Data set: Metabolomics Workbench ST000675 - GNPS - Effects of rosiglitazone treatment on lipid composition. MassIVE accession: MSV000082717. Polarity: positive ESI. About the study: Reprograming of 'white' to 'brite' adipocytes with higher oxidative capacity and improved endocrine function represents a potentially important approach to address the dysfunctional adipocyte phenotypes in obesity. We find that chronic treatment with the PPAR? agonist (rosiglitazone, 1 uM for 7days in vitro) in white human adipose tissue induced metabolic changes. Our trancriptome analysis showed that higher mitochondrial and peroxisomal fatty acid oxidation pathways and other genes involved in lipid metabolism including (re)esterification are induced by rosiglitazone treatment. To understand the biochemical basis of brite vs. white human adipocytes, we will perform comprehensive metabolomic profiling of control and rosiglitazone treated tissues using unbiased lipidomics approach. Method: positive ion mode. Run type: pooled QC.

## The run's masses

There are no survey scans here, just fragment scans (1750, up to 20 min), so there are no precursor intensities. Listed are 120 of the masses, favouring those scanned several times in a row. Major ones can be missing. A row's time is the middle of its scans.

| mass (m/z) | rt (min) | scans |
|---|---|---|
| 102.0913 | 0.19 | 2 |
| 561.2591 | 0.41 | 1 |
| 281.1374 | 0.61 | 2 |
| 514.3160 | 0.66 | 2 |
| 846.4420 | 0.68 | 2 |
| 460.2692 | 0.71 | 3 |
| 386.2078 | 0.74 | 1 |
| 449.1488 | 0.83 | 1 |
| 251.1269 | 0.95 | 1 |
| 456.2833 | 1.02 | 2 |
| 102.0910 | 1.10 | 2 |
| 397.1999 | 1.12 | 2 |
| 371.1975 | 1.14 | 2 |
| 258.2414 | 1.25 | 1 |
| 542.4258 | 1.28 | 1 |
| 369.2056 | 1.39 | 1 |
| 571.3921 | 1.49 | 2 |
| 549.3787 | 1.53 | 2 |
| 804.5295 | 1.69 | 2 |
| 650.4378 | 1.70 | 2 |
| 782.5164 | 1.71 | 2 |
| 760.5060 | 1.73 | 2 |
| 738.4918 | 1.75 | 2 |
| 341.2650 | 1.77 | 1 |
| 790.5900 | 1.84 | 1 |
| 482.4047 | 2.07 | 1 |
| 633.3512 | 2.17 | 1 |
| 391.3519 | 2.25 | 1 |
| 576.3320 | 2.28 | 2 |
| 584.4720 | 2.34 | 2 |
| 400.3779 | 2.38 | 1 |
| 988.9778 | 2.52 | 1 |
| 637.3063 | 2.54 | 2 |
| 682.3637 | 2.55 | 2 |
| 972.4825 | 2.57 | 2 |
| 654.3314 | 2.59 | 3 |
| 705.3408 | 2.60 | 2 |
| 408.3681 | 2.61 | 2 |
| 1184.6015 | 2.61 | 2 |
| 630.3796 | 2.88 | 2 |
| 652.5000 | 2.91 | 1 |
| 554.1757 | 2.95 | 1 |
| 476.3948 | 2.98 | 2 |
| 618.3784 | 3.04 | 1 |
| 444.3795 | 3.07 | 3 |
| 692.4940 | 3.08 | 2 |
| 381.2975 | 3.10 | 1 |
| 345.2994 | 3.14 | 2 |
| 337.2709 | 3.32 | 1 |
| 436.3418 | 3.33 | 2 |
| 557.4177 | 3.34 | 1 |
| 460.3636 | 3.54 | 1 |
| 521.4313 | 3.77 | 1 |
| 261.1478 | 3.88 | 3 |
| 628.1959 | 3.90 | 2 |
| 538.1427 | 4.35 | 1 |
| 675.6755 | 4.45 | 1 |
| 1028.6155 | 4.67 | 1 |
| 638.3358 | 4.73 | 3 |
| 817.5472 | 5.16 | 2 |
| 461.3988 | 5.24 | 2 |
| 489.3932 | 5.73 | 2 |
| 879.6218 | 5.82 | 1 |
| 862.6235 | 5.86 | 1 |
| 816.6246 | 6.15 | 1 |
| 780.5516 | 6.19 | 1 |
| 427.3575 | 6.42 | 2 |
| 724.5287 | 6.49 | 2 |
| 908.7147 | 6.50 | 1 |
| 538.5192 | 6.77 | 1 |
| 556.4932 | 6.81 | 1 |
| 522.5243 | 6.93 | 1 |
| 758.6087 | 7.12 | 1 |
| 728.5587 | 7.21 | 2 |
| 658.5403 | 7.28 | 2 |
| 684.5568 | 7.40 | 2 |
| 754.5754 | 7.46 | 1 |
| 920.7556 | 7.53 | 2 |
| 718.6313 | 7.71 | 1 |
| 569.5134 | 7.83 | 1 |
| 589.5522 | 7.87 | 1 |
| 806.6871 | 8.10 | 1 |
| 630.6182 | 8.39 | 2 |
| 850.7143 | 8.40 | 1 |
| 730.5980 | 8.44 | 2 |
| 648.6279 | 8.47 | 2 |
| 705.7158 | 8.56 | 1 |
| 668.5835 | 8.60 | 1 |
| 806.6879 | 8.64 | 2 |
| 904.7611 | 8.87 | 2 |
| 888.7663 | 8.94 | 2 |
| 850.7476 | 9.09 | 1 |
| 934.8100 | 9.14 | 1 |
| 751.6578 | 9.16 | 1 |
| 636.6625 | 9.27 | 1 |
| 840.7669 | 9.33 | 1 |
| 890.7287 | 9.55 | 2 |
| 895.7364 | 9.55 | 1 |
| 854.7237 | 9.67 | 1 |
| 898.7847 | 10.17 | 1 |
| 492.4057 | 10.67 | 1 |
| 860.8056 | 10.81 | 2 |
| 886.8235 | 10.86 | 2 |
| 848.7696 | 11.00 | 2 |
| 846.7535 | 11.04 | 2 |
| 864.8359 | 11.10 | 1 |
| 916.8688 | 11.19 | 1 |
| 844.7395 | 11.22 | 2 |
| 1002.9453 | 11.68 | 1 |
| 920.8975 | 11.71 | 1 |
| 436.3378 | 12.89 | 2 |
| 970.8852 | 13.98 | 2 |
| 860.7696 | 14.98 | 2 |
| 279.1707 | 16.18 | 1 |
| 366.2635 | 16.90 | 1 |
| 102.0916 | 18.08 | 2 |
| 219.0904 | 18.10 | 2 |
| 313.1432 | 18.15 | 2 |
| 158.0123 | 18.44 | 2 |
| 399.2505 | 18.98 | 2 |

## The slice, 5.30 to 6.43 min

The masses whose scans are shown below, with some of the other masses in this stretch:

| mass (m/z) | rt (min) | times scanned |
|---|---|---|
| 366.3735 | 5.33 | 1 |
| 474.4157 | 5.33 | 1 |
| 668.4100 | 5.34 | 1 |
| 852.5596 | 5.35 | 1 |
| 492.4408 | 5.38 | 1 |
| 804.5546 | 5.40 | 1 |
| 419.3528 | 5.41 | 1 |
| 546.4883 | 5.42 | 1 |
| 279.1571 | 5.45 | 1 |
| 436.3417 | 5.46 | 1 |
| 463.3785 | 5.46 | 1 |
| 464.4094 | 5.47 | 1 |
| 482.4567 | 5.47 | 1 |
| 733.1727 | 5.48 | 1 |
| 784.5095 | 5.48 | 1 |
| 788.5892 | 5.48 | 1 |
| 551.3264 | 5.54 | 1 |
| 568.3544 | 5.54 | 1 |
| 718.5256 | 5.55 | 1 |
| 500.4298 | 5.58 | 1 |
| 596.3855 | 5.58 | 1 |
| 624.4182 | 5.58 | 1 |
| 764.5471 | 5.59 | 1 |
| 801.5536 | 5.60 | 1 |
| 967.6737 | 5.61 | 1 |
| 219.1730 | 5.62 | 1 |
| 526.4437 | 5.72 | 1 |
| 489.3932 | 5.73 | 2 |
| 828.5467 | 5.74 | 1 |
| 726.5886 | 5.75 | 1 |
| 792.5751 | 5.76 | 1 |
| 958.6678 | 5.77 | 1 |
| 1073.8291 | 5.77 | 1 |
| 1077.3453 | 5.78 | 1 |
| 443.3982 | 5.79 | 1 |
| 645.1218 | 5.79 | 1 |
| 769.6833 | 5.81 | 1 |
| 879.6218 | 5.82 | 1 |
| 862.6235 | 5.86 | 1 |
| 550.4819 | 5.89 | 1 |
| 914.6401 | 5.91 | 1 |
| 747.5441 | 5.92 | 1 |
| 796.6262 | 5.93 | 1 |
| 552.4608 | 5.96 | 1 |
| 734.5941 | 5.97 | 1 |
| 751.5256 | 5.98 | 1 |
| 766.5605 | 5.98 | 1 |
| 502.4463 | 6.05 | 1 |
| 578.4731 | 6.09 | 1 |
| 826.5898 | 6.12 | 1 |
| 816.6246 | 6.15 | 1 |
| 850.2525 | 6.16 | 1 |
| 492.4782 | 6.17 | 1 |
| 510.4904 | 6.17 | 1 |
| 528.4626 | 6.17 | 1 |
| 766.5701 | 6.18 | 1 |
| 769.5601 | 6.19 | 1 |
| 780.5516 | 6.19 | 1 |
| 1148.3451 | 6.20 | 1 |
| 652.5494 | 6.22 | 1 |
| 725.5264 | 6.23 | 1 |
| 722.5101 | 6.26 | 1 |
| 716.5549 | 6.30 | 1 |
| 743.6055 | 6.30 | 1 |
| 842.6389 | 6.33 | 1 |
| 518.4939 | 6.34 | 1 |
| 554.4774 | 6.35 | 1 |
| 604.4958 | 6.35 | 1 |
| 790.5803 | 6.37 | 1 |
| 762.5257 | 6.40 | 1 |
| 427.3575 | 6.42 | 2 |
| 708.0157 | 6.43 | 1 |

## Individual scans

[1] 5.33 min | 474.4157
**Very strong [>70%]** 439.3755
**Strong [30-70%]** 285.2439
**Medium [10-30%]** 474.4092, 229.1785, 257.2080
Level 3: DG 10:0_14:0 | C27H52O5 | [M+NH4]+.
Fragment ions:
- m/z 285.2439 C17H33O3+

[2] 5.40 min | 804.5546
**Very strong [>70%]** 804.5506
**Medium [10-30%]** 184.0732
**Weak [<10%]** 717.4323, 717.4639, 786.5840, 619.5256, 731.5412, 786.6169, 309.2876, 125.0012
phosphatidylcholine; PC 38:7; C46H78NO8P; [M+H]+.
Fragment ions:
- m/z 184.0732 C5H15NO4P+
- m/z 731.5412 C44H76O6P+
- m/z 804.5506 C46H79NO8P+ precursor

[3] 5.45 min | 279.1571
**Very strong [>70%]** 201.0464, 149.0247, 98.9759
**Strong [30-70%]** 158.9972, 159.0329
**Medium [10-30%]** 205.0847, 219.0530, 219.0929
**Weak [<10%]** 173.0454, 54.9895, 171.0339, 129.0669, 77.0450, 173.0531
Probably not a sample metabolite as such: calcium adduct ion, CaC10H27N2O4+. (p = 0.73)

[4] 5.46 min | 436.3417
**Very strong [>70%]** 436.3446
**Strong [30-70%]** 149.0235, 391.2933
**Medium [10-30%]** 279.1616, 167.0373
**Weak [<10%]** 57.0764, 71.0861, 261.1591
Ion formula C26H46NO4+; adduct and structure open. A better scan would help confirm this.

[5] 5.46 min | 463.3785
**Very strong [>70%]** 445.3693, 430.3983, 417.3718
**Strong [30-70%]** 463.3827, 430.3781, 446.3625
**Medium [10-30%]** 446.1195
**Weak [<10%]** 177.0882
Best ion formula, uncertain: C29H51O4+.

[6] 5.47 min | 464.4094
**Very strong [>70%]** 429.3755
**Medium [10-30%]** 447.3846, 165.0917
C29H54NO3+; most likely C29H50O3 as [M+NH4]+. No structure assigned. (p = 0.86). Class: Prenol lipids.
Fragment ions:
- m/z 165.0917 C10H13O2+
- m/z 429.3755 C29H49O2+
- m/z 447.3846 C29H51O3+

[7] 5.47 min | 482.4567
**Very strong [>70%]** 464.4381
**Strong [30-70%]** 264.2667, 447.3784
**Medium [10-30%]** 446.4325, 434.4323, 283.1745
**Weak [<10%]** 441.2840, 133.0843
Ion formula C30H60NO3+; adduct and structure open. A better scan would help confirm this.

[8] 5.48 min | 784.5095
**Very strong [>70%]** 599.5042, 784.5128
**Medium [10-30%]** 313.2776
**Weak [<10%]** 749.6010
phosphatidylserine; PS 36:4; C42H74NO10P; [M+H]+.
Fragment ions:
- m/z 313.2776 C22H35N+•
- m/z 599.5042 C39H67O4+
- m/z 784.5128 C42H75NO10P+ precursor

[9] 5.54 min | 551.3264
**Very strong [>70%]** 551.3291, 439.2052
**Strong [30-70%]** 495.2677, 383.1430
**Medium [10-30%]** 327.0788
[M+H]+ of C34H47O4P; best candidate, uncertain: bis(2,4-ditert-butylphenyl) phenyl phosphate, CC(C)(C)c1ccc(OP(=O)(Oc2ccccc2)Oc2ccc(C(C)(C)C)cc2C(C)(C)C)c(C(C)(C)C)c1. (p = 0.55). Class: Organic phosphoric acids and derivatives.
Fragment ions:
- m/z 327.0788 C18H16O4P+
- m/z 383.1430 C22H24O4P+
- m/z 439.2052 C26H32O4P+
- m/z 495.2677 C30H40O4P+
- m/z 551.3291 C34H48O4P+ precursor
Structure candidates for C34H47O4P [M+H]+, most likely first:
- bis(2,4-ditert-butylphenyl) phenyl phosphate, CC(C)(C)c1ccc(OP(=O)(Oc2ccccc2)Oc2ccc(C(C)(C)C)cc2C(C)(C)C)c(C(C)(C)C)c1, p=0.55
- none of these, p=0.45

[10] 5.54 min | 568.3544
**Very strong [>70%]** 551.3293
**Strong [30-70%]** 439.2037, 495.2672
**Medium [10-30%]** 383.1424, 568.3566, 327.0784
Elutes with scan 9, and together they fit one molecule, C34H47O4P, as [M+H]+ there and [M+NH4]+ here. The ion is then C34H51NO4P+.
Fragment ions:
- m/z 327.0784 C18H16O4P+
- m/z 383.1424 C22H24O4P+
- m/z 439.2037 C26H32O4P+
- m/z 495.2672 C30H40O4P+
- m/z 551.3293 C34H48O4P+
- m/z 568.3566 C34H51NO4P+ precursor
Structure candidates for C34H47O4P [M+NH4]+, most likely first:
- bis(2,4-ditert-butylphenyl) phenyl phosphate, CC(C)(C)c1ccc(OP(=O)(Oc2ccccc2)Oc2ccc(C(C)(C)C)cc2C(C)(C)C)c(C(C)(C)C)c1, p=0.22
- CC(C)(C)c1ccc(OP(=O)(Oc2ccc(C(C)(C)C)cc2)Oc2ccc(C(C)(C)C)cc2C(C)(C)C)cc1 (in silico), p=0.12
- none of these, p=0.66

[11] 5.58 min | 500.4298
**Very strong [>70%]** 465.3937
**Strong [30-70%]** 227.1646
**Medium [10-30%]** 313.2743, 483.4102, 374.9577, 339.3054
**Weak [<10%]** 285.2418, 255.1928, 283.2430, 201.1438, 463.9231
The fragments point to diacylglycerol: DG 10:1_16:0, C29H54O5, [M+NH4]+.
Fragment ions:
- m/z 227.1646 C13H23O3+
- m/z 285.2418 C17H33O3+
- m/z 313.2743 C19H37O3+
- m/z 465.3937 C29H53O4+

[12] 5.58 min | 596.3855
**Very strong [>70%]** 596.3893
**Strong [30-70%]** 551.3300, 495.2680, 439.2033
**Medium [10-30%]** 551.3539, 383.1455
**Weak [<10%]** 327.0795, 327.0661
Losses from the precursor: C2H7N to 551.3300. Tentative formulas, best first: C36H55NO4P+ 0.75. If right, neutral C36H54NO4P, [M+H]+. If C36H55NO4P+: assigned product ions: 551.3300 C34H48O4P+, 495.2680 C30H40O4P+, 439.2033 C26H32O4P+.

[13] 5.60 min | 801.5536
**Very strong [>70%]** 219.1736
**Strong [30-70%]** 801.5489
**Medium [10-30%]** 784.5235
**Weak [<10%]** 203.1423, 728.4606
[M+NH4]+ of C48H69N3O6; best candidate, uncertain: Irganox 3114, CC(C)(C)c1cc(Cn2c(=O)n(Cc3cc(C(C)(C)C)c(O)c(C(C)(C)C)c3)c(=O)n(Cc3cc(C(C)(C)C)c(O)c(C(C)(C)C)c3)c2=O)cc(C(C)(C)C)c1O. (p = 0.66). Class: Benzene and substituted derivatives.
Fragment ions:
- m/z 728.4606 C44H62N3O6+
- m/z 784.5235 C48H70N3O6+
- m/z 801.5489 C48H73N4O6+ precursor
Structure candidates for C48H69N3O6 [M+NH4]+, most likely first:
- Irganox 3114, CC(C)(C)c1cc(Cn2c(=O)n(Cc3cc(C(C)(C)C)c(O)c(C(C)(C)C)c3)c(=O)n(Cc3cc(C(C)(C)C)c(O)c(C(C)(C)C)c3)c2=O)cc(C(C)(C)C)c1O, p=0.66
- none of these, p=0.34

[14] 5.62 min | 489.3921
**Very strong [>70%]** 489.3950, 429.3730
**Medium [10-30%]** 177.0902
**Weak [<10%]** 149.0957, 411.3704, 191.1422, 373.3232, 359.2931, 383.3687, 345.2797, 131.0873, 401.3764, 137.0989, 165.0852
Ion formula C31H53O4+; adduct and structure open. (p = 0.98).
Fragment ions:
- m/z 149.0957 C10H13O+
- m/z 345.2797 C23H37O2+
- m/z 359.2931 C24H39O2+
- m/z 383.3687 C28H47+
- m/z 401.3764 C28H49O+
- m/z 429.3730 C29H49O2+
- m/z 489.3950 C31H53O4+ precursor

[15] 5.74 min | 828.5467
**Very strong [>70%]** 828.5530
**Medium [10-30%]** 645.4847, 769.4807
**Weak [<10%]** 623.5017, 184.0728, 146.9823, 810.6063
C46H80NNaO8P+; most likely C46H80NO8P as [M+Na]+. No structure assigned. (p = 0.92). Class: Glycerophospholipids.
Fragment ions:
- m/z 146.9823 C2H5NaO4P+
- m/z 769.4807 C43H71NaO8P+
- m/z 828.5530 C46H80NNaO8P+ precursor

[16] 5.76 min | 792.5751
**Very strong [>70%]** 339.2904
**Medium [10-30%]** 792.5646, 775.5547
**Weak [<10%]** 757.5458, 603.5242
C42H83NO10P+; most likely C42H79O10P as [M+NH4]+. No structure assigned. (p = 0.96). Class: Glycerophospholipids.
Fragment ions:
- m/z 339.2904 C21H39O3+
- m/z 775.5547 C42H80O10P+

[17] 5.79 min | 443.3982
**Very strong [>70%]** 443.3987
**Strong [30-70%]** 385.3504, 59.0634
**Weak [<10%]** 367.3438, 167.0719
Best ion formula, uncertain: C29H51N2O+. A better scan would help confirm this.

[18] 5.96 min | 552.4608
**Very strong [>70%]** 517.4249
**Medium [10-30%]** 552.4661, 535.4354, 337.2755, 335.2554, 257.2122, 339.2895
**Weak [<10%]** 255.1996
C33H62NO5+; most likely C33H58O5 as [M+NH4]+. No structure assigned. (p = 0.99). Class: Glycerolipids.
Fragment ions:
- m/z 257.2122 C15H29O3+
- m/z 337.2755 C21H37O3+
- m/z 339.2895 C21H39O3+
- m/z 517.4249 C33H57O4+
- m/z 535.4354 C33H59O5+
- m/z 552.4661 C33H62NO5+ precursor

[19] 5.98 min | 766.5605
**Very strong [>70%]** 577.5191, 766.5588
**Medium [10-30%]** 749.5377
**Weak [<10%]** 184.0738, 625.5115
[M+NH4]+ of PG 34:1, C40H77O10P (rule-based lipid annotation). Sum composition; the individual chains are not resolved.
Fragment ions:
- m/z 577.5191 C37H69O4+
- m/z 749.5377 C40H78O10P+
- m/z 766.5588 C40H81NO10P+ precursor

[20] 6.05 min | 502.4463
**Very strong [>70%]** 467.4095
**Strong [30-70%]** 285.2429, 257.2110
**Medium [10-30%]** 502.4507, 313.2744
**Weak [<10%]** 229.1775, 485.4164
Fragments are those of a diacylglycerol. Mass fits DG 12:0_14:0, C29H56O5, as [M+NH4]+.
Fragment ions:
- m/z 257.2110 C15H29O3+
- m/z 285.2429 C17H33O3+
- m/z 313.2744 C19H37O3+
- m/z 467.4095 C29H55O4+
- m/z 502.4507 C29H60NO5+ precursor

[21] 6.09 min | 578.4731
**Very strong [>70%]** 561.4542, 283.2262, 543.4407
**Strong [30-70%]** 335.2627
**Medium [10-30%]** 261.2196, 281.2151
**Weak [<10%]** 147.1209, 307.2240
Best ion formula, uncertain: C35H64NO5+.
Fragment ions:
- m/z 281.2151 C20H27N+•
- m/z 283.2262 C17H31O3+
- m/z 543.4407 C35H59O4+
- m/z 561.4542 C35H61O5+

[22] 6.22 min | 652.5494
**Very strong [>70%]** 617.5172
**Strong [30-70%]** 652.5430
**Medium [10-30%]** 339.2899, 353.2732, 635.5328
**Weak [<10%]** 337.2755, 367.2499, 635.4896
C39H74NO6+; most likely C39H70O6 as [M+NH4]+. No structure assigned. (p = 0.96). Class: Glycerolipids.
Fragment ions:
- m/z 337.2755 C21H37O3+
- m/z 339.2899 C21H39O3+
- m/z 353.2732 C24H35NO+•
- m/z 367.2499 C21H35O5+
- m/z 617.5172 C39H69O5+

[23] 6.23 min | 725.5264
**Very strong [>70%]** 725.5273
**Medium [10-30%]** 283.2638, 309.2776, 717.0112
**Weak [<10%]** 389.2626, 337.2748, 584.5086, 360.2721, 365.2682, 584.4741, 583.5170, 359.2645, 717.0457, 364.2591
Losses from the precursor: C2H8NO4P to 584.5086.

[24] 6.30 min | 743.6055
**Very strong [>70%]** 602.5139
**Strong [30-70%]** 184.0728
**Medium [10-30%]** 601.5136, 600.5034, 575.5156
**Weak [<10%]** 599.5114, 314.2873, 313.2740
sphingomyelin; SM 37:2;O2; C42H83N2O6P; [M+H]+. Only the total of carbons and double bonds is known.
Fragment ions:
- m/z 184.0728 C5H15NO4P+
- m/z 313.2740 C19H37O3+

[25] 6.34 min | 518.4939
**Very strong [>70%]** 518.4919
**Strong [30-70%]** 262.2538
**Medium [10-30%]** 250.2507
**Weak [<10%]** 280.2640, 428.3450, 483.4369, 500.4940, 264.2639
Best ion formula, uncertain: C34H64NO2+. A better scan would help confirm this. (p = 0.89).
Fragment ions:
- m/z 262.2538 C18H32N+
- m/z 280.2640 C18H34NO+
- m/z 518.4919 C34H64NO2+ precursor

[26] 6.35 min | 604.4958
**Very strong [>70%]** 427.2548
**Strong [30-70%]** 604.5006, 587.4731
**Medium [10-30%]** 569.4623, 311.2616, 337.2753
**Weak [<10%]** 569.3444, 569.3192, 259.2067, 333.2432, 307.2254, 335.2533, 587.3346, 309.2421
Precursor ion composition C37H66NO5+; no structure assigned.
Fragment ions:
- m/z 259.2067 C18H27O+
- m/z 309.2421 C19H33O3+
- m/z 311.2616 C22H33N+•
- m/z 333.2432 C21H33O3+
- m/z 337.2753 C21H37O3+
- m/z 604.5006 C37H66NO5+ precursor

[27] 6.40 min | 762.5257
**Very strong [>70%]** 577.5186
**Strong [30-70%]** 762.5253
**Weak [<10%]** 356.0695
PS 34:1, C40H76NO10P, [M+H]+; phosphatidylserine by its class-specific fragments.
Fragment ions:
- m/z 577.5186 C37H69O4+
- m/z 762.5253 C40H77NO10P+ precursor

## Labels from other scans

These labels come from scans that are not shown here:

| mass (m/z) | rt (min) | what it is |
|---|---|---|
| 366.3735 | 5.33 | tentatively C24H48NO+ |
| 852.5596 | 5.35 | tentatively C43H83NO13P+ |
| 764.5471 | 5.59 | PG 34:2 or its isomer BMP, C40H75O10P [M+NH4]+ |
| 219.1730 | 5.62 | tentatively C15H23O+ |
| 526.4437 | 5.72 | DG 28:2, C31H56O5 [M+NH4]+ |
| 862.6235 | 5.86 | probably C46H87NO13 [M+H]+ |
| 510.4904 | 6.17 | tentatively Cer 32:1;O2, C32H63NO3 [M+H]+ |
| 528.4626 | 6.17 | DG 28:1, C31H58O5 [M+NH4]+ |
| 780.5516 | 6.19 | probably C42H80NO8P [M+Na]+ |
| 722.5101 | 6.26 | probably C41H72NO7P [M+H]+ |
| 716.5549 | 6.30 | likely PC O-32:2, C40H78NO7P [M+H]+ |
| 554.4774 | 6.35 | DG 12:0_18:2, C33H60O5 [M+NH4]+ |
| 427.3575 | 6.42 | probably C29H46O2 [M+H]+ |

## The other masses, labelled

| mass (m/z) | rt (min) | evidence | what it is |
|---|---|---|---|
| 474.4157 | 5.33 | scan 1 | DG 10:0_14:0, C27H52O5 [M+NH4]+ |
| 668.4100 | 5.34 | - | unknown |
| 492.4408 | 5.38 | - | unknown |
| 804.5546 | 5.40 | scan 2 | PC 38:7, C46H78NO8P [M+H]+ |
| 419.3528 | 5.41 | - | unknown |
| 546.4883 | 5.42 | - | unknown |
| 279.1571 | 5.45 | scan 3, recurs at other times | probably a calcium adduct ion (perhaps background, or a peak's tail) |
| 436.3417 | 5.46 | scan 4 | probably C26H46NO4+ |
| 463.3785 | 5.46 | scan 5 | tentatively C29H51O4+ |
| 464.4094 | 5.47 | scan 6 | probably C29H50O3 [M+NH4]+ |
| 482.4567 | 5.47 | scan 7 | probably C30H60NO3+ |
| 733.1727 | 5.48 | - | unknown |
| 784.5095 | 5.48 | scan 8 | PS 36:4, C42H74NO10P [M+H]+ |
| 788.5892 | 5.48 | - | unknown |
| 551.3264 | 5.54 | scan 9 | tentatively bis(2,4-ditert-butylphenyl) phenyl phosphate, C34H47O4P [M+H]+, usually a lab contaminant |
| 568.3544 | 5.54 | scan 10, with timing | probably [M+NH4]+ of the molecule that gives 551.3264 (tentatively bis(2,4-ditert-butylphenyl) phenyl phosphate), usually a lab contaminant |
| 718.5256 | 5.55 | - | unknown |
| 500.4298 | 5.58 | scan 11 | DG 10:1_16:0, C29H54O5 [M+NH4]+ |
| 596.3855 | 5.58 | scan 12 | unknown |
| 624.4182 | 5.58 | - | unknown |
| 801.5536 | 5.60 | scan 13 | tentatively Irganox 3114, C48H69N3O6 [M+NH4]+, usually a lab contaminant |
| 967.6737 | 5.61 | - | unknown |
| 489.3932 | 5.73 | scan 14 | C31H53O4+ |
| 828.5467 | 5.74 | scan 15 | probably C46H80NO8P [M+Na]+ |
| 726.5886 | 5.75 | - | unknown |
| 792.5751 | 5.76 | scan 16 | probably C42H79O10P [M+NH4]+ |
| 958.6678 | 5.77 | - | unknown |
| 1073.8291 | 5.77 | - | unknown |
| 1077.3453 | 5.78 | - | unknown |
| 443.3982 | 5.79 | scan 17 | tentatively C29H51N2O+ |
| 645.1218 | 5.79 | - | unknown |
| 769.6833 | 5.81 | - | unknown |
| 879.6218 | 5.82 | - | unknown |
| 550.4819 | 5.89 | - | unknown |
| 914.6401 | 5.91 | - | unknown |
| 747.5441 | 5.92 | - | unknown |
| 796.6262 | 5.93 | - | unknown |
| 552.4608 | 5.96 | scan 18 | probably C33H58O5 [M+NH4]+ |
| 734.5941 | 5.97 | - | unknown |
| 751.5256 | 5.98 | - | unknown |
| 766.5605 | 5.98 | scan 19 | PG 34:1 or its isomer BMP, C40H77O10P [M+NH4]+ |
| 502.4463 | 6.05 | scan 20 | DG 12:0_14:0, C29H56O5 [M+NH4]+ |
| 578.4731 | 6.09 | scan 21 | tentatively C35H64NO5+ |
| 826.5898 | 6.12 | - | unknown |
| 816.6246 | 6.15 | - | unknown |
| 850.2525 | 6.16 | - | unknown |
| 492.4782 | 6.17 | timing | probably [M+H-H2O]+ of the molecule that gives 510.4904 (tentatively Cer 32:1;O2) |
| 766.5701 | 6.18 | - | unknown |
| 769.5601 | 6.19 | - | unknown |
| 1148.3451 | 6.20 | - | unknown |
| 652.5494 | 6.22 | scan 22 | probably C39H70O6 [M+NH4]+ |
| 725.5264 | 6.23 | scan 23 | unknown |
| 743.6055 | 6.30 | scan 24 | SM 37:2;O2, C42H83N2O6P [M+H]+ |
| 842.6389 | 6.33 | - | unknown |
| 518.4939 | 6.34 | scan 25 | tentatively C34H64NO2+ |
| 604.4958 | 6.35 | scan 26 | C37H66NO5+ |
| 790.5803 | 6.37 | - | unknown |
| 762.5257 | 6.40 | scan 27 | PS 34:1, C40H76NO10P [M+H]+ |
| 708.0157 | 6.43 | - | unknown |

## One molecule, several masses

- At 5.54 min, 2 masses probably come from one molecule, tentatively bis(2,4-ditert-butylphenyl) phenyl phosphate (C34H47O4P), usually a lab contaminant: 551.3264 [M+H]+ and 568.3544 [M+NH4]+.
- At 6.17 min, 2 masses probably come from one molecule, tentatively Cer 32:1;O2 (C32H63NO3): 510.4904 [M+H]+ and 492.4782 [M+H-H2O]+.